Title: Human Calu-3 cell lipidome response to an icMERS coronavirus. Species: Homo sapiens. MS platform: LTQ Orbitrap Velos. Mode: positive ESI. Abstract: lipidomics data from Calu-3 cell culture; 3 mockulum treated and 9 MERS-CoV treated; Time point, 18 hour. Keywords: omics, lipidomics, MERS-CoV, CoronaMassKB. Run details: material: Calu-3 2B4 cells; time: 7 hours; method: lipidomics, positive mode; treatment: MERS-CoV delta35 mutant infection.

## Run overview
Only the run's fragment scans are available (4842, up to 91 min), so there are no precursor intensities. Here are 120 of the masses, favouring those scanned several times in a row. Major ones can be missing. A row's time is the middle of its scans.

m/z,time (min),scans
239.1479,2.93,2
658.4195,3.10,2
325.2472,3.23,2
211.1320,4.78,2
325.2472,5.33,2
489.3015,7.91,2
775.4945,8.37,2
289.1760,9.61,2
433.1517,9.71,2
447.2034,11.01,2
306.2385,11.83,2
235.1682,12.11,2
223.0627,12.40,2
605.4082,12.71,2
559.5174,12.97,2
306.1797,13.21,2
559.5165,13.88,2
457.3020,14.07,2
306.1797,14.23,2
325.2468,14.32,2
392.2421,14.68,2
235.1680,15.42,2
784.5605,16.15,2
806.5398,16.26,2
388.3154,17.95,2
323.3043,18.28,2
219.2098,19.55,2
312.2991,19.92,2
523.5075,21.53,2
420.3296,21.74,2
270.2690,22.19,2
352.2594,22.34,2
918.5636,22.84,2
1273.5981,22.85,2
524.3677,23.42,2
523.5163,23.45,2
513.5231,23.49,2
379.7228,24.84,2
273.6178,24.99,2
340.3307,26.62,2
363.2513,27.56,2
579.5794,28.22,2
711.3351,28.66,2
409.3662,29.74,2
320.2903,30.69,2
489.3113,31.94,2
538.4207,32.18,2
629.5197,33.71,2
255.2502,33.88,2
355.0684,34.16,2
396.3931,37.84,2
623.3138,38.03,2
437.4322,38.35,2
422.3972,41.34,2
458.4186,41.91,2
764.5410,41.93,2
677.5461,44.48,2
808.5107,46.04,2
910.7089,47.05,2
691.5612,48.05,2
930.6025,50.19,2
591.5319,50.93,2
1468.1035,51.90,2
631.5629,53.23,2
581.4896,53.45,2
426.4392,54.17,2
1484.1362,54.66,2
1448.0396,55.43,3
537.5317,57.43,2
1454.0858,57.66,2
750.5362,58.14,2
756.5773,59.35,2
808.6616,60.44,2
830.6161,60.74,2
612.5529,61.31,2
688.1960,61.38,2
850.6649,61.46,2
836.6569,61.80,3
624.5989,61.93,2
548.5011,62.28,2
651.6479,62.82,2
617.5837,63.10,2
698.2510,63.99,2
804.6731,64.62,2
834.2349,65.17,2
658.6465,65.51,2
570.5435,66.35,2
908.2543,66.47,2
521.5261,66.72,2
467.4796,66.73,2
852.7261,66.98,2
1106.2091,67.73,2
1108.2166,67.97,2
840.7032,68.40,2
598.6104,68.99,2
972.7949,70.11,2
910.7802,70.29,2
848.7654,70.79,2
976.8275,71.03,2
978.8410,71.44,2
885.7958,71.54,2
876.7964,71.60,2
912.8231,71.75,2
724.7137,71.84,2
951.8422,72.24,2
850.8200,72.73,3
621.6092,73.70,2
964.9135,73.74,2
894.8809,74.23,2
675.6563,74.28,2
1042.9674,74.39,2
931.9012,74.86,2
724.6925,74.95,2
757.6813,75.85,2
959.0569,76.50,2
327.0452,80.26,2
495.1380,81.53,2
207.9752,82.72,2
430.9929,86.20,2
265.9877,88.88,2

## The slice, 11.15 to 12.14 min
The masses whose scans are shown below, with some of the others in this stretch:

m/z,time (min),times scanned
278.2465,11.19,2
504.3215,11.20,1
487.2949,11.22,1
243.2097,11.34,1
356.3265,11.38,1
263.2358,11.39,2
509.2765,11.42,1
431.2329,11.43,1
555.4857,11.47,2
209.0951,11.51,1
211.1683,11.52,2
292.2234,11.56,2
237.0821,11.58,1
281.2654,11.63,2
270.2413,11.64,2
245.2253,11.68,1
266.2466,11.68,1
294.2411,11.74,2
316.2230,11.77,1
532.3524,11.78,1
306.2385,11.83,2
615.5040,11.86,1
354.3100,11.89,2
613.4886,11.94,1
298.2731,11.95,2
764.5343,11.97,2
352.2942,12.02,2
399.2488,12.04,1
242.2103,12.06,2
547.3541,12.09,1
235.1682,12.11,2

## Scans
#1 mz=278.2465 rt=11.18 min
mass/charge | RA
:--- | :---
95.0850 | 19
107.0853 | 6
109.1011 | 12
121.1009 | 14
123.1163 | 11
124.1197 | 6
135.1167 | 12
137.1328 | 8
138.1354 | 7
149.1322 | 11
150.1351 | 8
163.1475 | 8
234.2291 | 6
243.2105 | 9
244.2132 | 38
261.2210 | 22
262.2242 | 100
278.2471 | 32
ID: Ion formula probably C18H32NO+. A better scan would help confirm this. Some main peaks are unassigned, so the spectrum may be mixed.

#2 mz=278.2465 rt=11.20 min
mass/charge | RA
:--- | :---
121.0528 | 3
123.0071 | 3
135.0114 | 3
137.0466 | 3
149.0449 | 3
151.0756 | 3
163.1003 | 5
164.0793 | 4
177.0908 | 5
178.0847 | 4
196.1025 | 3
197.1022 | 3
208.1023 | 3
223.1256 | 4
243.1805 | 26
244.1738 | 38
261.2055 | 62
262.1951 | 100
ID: Ion formula probably C18H32NO+. A better scan would help confirm this. Some main peaks are unassigned, so the spectrum may be mixed.

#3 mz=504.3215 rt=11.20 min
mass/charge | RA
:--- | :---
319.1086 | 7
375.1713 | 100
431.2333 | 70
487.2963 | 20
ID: Ion formula probably C29H47NO4P+. Confidence 0.59.
Structure candidates for C29H43O4P [M+NH4]+, most likely first:
- CC(C)(C)c1cc2c(c(C(C)(C)C)c1)OP(=O)(O)Oc1c(cc(C(C)(C)C)cc1C(C)(C)C)C2: 47%
- other: 53%
Fragment ions:
- 319.1086 = C17H20O4P+ (loss of C12H27N)
- 375.1713 = C21H28O4P+ (loss of C8H19N)
- 431.2333 = C25H36O4P+ (loss of C4H11N)
- 487.2963 = C29H44O4P+ (loss of NH3)

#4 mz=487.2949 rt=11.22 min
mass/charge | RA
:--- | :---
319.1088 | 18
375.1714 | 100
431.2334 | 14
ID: Tentatively CC(C)(C)c1cc2c(c(C(C)(C)C)c1)OP(=O)(O)Oc1c(cc(C(C)(C)C)cc1C(C)(C)C)C2 (C29H43O4P, [M+H]+). Confidence 0.53. Likely class: Organic phosphoric acids and derivatives.
Structure candidates for C29H43O4P [M+H]+, most likely first:
- CC(C)(C)c1cc2c(c(C(C)(C)C)c1)OP(=O)(O)Oc1c(cc(C(C)(C)C)cc1C(C)(C)C)C2: 53%
- CC(C)(C)c1ccc2c(C(C)(C)C)c1Cc1c(C(C)(C)C)ccc(c1C(C)(C)C)OP(=O)(O)O2: 4%
- COP1(=O)Oc2c(cc(C(C)(C)C)cc2C(C)(C)C)-c2cc(C(C)(C)C)cc(C(C)(C)C)c2O1: 4%
- CC(C)(C)c1cc2c(c(C(C)(C)C)c1)Cc1c(cc(C(C)(C)C)cc1C(C)(C)C)OP(=O)(O)O2: 4%
- other: 35%
Fragment ions:
- 319.1088 = C17H20O4P+ (loss of C12H24)
- 375.1714 = C21H28O4P+ (loss of C8H16)
- 431.2334 = C25H36O4P+ (loss of C4H8)

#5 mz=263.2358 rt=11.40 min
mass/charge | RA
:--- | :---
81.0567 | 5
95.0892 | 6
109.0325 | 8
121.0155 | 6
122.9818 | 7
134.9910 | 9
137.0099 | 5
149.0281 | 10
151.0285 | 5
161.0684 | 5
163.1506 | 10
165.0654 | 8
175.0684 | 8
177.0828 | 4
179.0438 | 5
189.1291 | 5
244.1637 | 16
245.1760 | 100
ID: Composition C18H31O+; not identified further. A better scan would help confirm this. Some main peaks are unassigned, so the spectrum may be mixed.

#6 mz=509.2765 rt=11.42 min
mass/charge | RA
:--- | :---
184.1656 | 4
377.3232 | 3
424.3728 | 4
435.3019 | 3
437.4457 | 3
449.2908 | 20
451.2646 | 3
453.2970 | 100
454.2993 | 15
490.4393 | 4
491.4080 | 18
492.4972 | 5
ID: Composition C29H43NaO4P+; not identified further. Another ion of the same compound would help confirm this.

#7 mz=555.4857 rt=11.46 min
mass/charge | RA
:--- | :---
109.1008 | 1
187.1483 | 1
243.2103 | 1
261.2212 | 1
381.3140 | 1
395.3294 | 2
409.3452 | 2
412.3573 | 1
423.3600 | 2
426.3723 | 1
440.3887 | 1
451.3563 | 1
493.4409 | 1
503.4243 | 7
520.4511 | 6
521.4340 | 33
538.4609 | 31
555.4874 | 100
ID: Ion formula probably C36H63N2O2+. A better scan would help confirm this.

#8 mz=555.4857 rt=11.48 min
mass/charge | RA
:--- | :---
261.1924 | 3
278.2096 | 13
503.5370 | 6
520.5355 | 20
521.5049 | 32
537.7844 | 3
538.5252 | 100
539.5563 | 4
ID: Ion formula probably C36H63N2O2+. A better scan would help confirm this. Some main peaks are unassigned, so the spectrum may be mixed.

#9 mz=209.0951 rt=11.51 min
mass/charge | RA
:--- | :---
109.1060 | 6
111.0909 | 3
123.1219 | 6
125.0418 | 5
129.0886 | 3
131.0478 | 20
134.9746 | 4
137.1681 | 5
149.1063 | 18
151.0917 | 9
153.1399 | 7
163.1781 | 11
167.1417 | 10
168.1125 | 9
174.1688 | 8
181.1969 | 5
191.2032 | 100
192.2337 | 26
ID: Composition C15H13O+; not identified further. A better scan would help confirm this. Some main peaks are unassigned, so the spectrum may be mixed.

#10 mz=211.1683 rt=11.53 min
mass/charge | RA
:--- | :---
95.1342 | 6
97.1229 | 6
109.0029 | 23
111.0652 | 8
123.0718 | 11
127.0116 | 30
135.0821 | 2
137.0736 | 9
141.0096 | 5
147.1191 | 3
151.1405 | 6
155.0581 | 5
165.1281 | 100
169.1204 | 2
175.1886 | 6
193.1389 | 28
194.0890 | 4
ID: Ion C13H23O2+, likely [M+H]+ of C13H22O2; structure open. Confidence 0.78.
Structure candidates for C13H22O2 [M+H]+, most likely first:
- CCOC1CCC(=O)C2C(C)CCCC12: 22%
- CCOC1CC(=O)C2C(C)CCC2C1C: 10%
- ethyl (2E)-4,8-dimethylnona-2,7-dienoate, CCOC(=O)C=CC(C)CCC=C(C)C: 8%
- other: 60%
Fragment ions:
- 165.1281 = C11H17O+ (loss of C2H6O)

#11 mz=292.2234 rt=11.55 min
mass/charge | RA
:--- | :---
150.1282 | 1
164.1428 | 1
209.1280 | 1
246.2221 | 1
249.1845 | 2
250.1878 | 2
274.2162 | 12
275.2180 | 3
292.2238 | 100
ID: Ion formula probably C16H31NNaO2+. Another ion of the same compound would help confirm this.

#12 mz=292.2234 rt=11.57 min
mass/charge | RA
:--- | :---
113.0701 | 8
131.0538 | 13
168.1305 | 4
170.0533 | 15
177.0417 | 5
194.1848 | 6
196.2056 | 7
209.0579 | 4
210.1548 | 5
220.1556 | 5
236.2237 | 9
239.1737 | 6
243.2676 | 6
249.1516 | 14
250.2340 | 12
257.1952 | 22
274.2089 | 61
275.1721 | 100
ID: Composition C16H31NNaO2+; not identified further. Another ion of the same compound would help confirm this. Some main peaks are unassigned, so the spectrum may be mixed.

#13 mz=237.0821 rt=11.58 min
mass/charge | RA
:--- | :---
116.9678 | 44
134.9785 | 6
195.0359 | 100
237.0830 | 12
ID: Likely inorganic or metal-containing ion. Confidence 0.93.

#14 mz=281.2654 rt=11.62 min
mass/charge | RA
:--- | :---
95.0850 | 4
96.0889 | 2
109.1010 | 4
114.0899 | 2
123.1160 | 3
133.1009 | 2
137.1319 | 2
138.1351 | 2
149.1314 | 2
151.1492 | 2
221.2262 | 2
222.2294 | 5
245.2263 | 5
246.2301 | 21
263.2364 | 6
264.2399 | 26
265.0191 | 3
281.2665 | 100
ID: Composition C18H34NO+; not identified further. What was isolated is the M+1 isotope of that ion.

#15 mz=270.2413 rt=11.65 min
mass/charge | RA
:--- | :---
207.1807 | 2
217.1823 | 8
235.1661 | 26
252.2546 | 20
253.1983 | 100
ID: Composition C16H32NO2+; not identified further. A better scan would help confirm this. Some main peaks are unassigned, so the spectrum may be mixed.

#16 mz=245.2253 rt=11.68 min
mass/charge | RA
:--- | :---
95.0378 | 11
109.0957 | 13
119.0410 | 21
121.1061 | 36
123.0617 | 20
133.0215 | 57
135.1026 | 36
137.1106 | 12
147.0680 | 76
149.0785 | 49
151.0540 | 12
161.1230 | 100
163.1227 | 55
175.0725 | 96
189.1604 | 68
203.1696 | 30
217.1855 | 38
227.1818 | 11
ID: Composition C18H29+; not identified further. A better scan would help confirm this. Some main peaks are unassigned, so the spectrum may be mixed.

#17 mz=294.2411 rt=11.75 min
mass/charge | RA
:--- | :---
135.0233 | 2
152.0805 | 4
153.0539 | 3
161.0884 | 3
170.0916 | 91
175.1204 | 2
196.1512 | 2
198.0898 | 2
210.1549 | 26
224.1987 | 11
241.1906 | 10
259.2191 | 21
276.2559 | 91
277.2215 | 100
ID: Composition C18H32NO2+; not identified further. A better scan would help confirm this. Some main peaks are unassigned, so the spectrum may be mixed.

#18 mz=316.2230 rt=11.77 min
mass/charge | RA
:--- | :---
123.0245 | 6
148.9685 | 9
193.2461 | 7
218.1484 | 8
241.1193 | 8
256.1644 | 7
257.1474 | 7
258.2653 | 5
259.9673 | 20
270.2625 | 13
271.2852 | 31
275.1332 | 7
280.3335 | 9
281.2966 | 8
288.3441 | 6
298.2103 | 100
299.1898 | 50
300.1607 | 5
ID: Ion formula probably C18H31NNaO2+. Another ion of the same compound would help confirm this.

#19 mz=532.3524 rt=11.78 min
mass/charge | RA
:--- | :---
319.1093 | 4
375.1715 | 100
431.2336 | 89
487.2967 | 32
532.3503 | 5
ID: Mass differences fit C2H7N to 487.2967. Ranked ion formulas (unconfirmed): C31H51NO4P+ 0.39.

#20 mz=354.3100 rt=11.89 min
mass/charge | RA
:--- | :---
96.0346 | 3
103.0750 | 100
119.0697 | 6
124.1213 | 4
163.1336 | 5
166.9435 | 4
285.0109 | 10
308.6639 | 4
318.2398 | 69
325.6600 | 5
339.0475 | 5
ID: Likely siloxane background ion. A better scan would help confirm this. Confidence 0.93.

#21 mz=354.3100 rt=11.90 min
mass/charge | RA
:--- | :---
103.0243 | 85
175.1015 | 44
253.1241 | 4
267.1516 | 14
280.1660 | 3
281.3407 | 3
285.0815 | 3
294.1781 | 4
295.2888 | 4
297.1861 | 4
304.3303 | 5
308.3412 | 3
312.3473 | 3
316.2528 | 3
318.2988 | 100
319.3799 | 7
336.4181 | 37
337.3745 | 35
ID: Likely siloxane background ion. A better scan would help confirm this. Confidence 0.93.

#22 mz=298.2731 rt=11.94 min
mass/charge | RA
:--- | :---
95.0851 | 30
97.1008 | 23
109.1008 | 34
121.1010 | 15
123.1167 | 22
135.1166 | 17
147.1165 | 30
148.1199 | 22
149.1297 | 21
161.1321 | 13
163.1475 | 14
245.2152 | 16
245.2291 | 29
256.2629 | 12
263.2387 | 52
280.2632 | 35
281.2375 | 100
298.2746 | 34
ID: Composition C18H36NO2+; not identified further. Confidence 0.97.
Fragment ions:
- 95.0851 = C7H11+
- 97.1008 = C7H13+
- 109.1008 = C8H13+ (loss of C10H23NO2)
- 121.1010 = C9H13+
- 123.1167 = C9H15+ (loss of C9H21NO2)
- 135.1166 = C10H15+
- 147.1165 = C11H15+
- 161.1321 = C12H17+
- 163.1475 = C12H19+
- 256.2629 = C16H34NO+ (loss of C2H2O)
- 280.2632 = C18H34NO+ (loss of H2O)
- 298.2746 = C18H36NO2+ (precursor)

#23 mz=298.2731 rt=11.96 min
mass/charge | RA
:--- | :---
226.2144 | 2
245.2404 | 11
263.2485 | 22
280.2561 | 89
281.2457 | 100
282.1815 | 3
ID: Ion formula probably C18H36NO2+. A better scan would help confirm this. Some main peaks are unassigned, so the spectrum may be mixed.

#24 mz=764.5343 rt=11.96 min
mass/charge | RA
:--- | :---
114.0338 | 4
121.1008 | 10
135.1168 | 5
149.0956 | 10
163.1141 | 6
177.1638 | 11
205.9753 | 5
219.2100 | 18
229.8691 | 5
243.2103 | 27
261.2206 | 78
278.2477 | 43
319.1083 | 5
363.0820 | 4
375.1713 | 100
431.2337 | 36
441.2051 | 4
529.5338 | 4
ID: Small ions: 135.1168 C10H15+, 121.1008 C9H13+.

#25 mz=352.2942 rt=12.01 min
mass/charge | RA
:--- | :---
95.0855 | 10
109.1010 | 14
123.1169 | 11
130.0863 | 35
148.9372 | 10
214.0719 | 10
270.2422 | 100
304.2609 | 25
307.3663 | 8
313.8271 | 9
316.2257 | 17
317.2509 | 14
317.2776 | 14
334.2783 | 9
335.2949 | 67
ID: Ion formula probably C20H38N3O2+. A better scan would help confirm this. Confidence 0.74.
Fragment ions:
- 95.0855 = C7H11+
- 109.1010 = C8H13+
- 123.1169 = C9H15+
- 130.0863 = C6H12NO2+
- 270.2422 = C16H32NO2+ (loss of C4H6N2)

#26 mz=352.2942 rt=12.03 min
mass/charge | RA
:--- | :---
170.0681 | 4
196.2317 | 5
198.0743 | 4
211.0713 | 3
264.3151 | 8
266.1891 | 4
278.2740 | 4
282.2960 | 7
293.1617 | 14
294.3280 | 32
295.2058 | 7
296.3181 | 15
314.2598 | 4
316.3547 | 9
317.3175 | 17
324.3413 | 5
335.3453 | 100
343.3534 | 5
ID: Ion formula probably C20H38N3O2+. A better scan would help confirm this. Some main peaks are unassigned, so the spectrum may be mixed.

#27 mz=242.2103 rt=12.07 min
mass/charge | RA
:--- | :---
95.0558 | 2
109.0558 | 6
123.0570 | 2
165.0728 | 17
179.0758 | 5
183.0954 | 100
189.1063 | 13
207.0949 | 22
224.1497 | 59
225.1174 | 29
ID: Ion formula probably C14H28NO2+. A better scan would help confirm this. Some main peaks are unassigned, so the spectrum may be mixed.

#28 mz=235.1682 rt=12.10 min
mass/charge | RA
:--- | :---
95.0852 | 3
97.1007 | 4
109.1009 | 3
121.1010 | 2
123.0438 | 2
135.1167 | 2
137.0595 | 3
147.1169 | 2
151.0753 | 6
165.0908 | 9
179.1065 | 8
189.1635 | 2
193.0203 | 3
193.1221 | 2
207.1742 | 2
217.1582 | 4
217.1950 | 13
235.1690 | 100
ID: Ion C15H23O2+, likely [M+H]+ of C15H22O2; structure open. Confidence 0.93.
Fragment ions:
- 95.0852 = C7H11+ (loss of C8H12O2)
- 97.1007 = C7H13+ (loss of C8H10O2)
- 109.1009 = C8H13+ (loss of C7H10O2)
- 121.1010 = C9H13+ (loss of C6H10O2)
- 123.0438 = C7H7O2+ (loss of C8H16)
- 135.1167 = C10H15+ (loss of C5H8O2)
- 137.0595 = C8H9O2+ (loss of C7H14)
- 147.1169 = C11H15+ (loss of C4H8O2)
- 151.0753 = C9H11O2+ (loss of C6H12)
- 165.0908 = C10H13O2+ (loss of C5H10)
- 179.1065 = C11H15O2+ (loss of C4H8)
- 189.1635 = C14H21+ (loss of CH2O2)
- 193.1221 = C12H17O2+ (loss of C3H6)
- 207.1742 = C14H23O+ (loss of CO)
- 217.1582 = C15H21O+ (loss of H2O)
- 235.1690 = C15H23O2+ (precursor)

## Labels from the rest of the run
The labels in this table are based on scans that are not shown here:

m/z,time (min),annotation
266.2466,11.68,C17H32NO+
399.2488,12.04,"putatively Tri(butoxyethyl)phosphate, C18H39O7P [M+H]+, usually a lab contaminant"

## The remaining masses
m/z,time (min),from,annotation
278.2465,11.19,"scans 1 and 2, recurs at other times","tentatively C18H32NO+ (the spectrum may be mixed) (perhaps background, or a peak's tail)"
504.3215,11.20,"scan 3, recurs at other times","tentatively C29H47NO4P+ (perhaps background, or a peak's tail)"
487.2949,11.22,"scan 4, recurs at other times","tentatively CC(C)(C)c1cc2c(c(C(C)(C)C)c1)OP(=O)(O)Oc1c(cc(C(C)(C)C)cc1C(C)(C)C)C2, C29H43O4P [M+H]+, usually a lab contaminant (perhaps background, or a peak's tail)"
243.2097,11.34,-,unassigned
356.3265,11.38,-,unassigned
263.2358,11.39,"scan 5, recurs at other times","probably C18H31O+ (the spectrum may be mixed) (perhaps background, or a peak's tail)"
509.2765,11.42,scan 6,probably C29H43NaO4P+
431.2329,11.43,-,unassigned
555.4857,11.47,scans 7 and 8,tentatively C36H63N2O2+
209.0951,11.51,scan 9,probably C15H13O+ (the spectrum may be mixed)
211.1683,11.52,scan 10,probably C13H22O2 [M+H]+
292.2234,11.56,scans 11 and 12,tentatively C16H31NNaO2+
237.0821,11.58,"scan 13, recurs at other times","probably an inorganic or metal-containing ion (perhaps background, or a peak's tail)"
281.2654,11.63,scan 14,perhaps an isotope peak of C18H34NO+
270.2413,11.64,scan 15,probably C16H32NO2+ (the spectrum may be mixed)
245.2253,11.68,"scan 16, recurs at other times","probably C18H29+ (the spectrum may be mixed) (perhaps background, or a peak's tail)"
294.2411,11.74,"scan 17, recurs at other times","probably C18H32NO2+ (the spectrum may be mixed) (perhaps background, or a peak's tail)"
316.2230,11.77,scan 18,tentatively C18H31NNaO2+
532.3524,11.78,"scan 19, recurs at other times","unassigned (perhaps background, or a peak's tail)"
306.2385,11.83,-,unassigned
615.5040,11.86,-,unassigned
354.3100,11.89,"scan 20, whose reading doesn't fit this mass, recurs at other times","unassigned (perhaps background, or a peak's tail)"
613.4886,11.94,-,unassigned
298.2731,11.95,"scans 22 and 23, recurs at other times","C18H36NO2+ (perhaps background, or a peak's tail)"
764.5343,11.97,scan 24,unassigned
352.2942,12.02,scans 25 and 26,tentatively C20H38N3O2+
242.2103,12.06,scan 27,tentatively C14H28NO2+ (the spectrum may be mixed)
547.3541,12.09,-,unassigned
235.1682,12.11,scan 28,probably C15H22O2 [M+H]+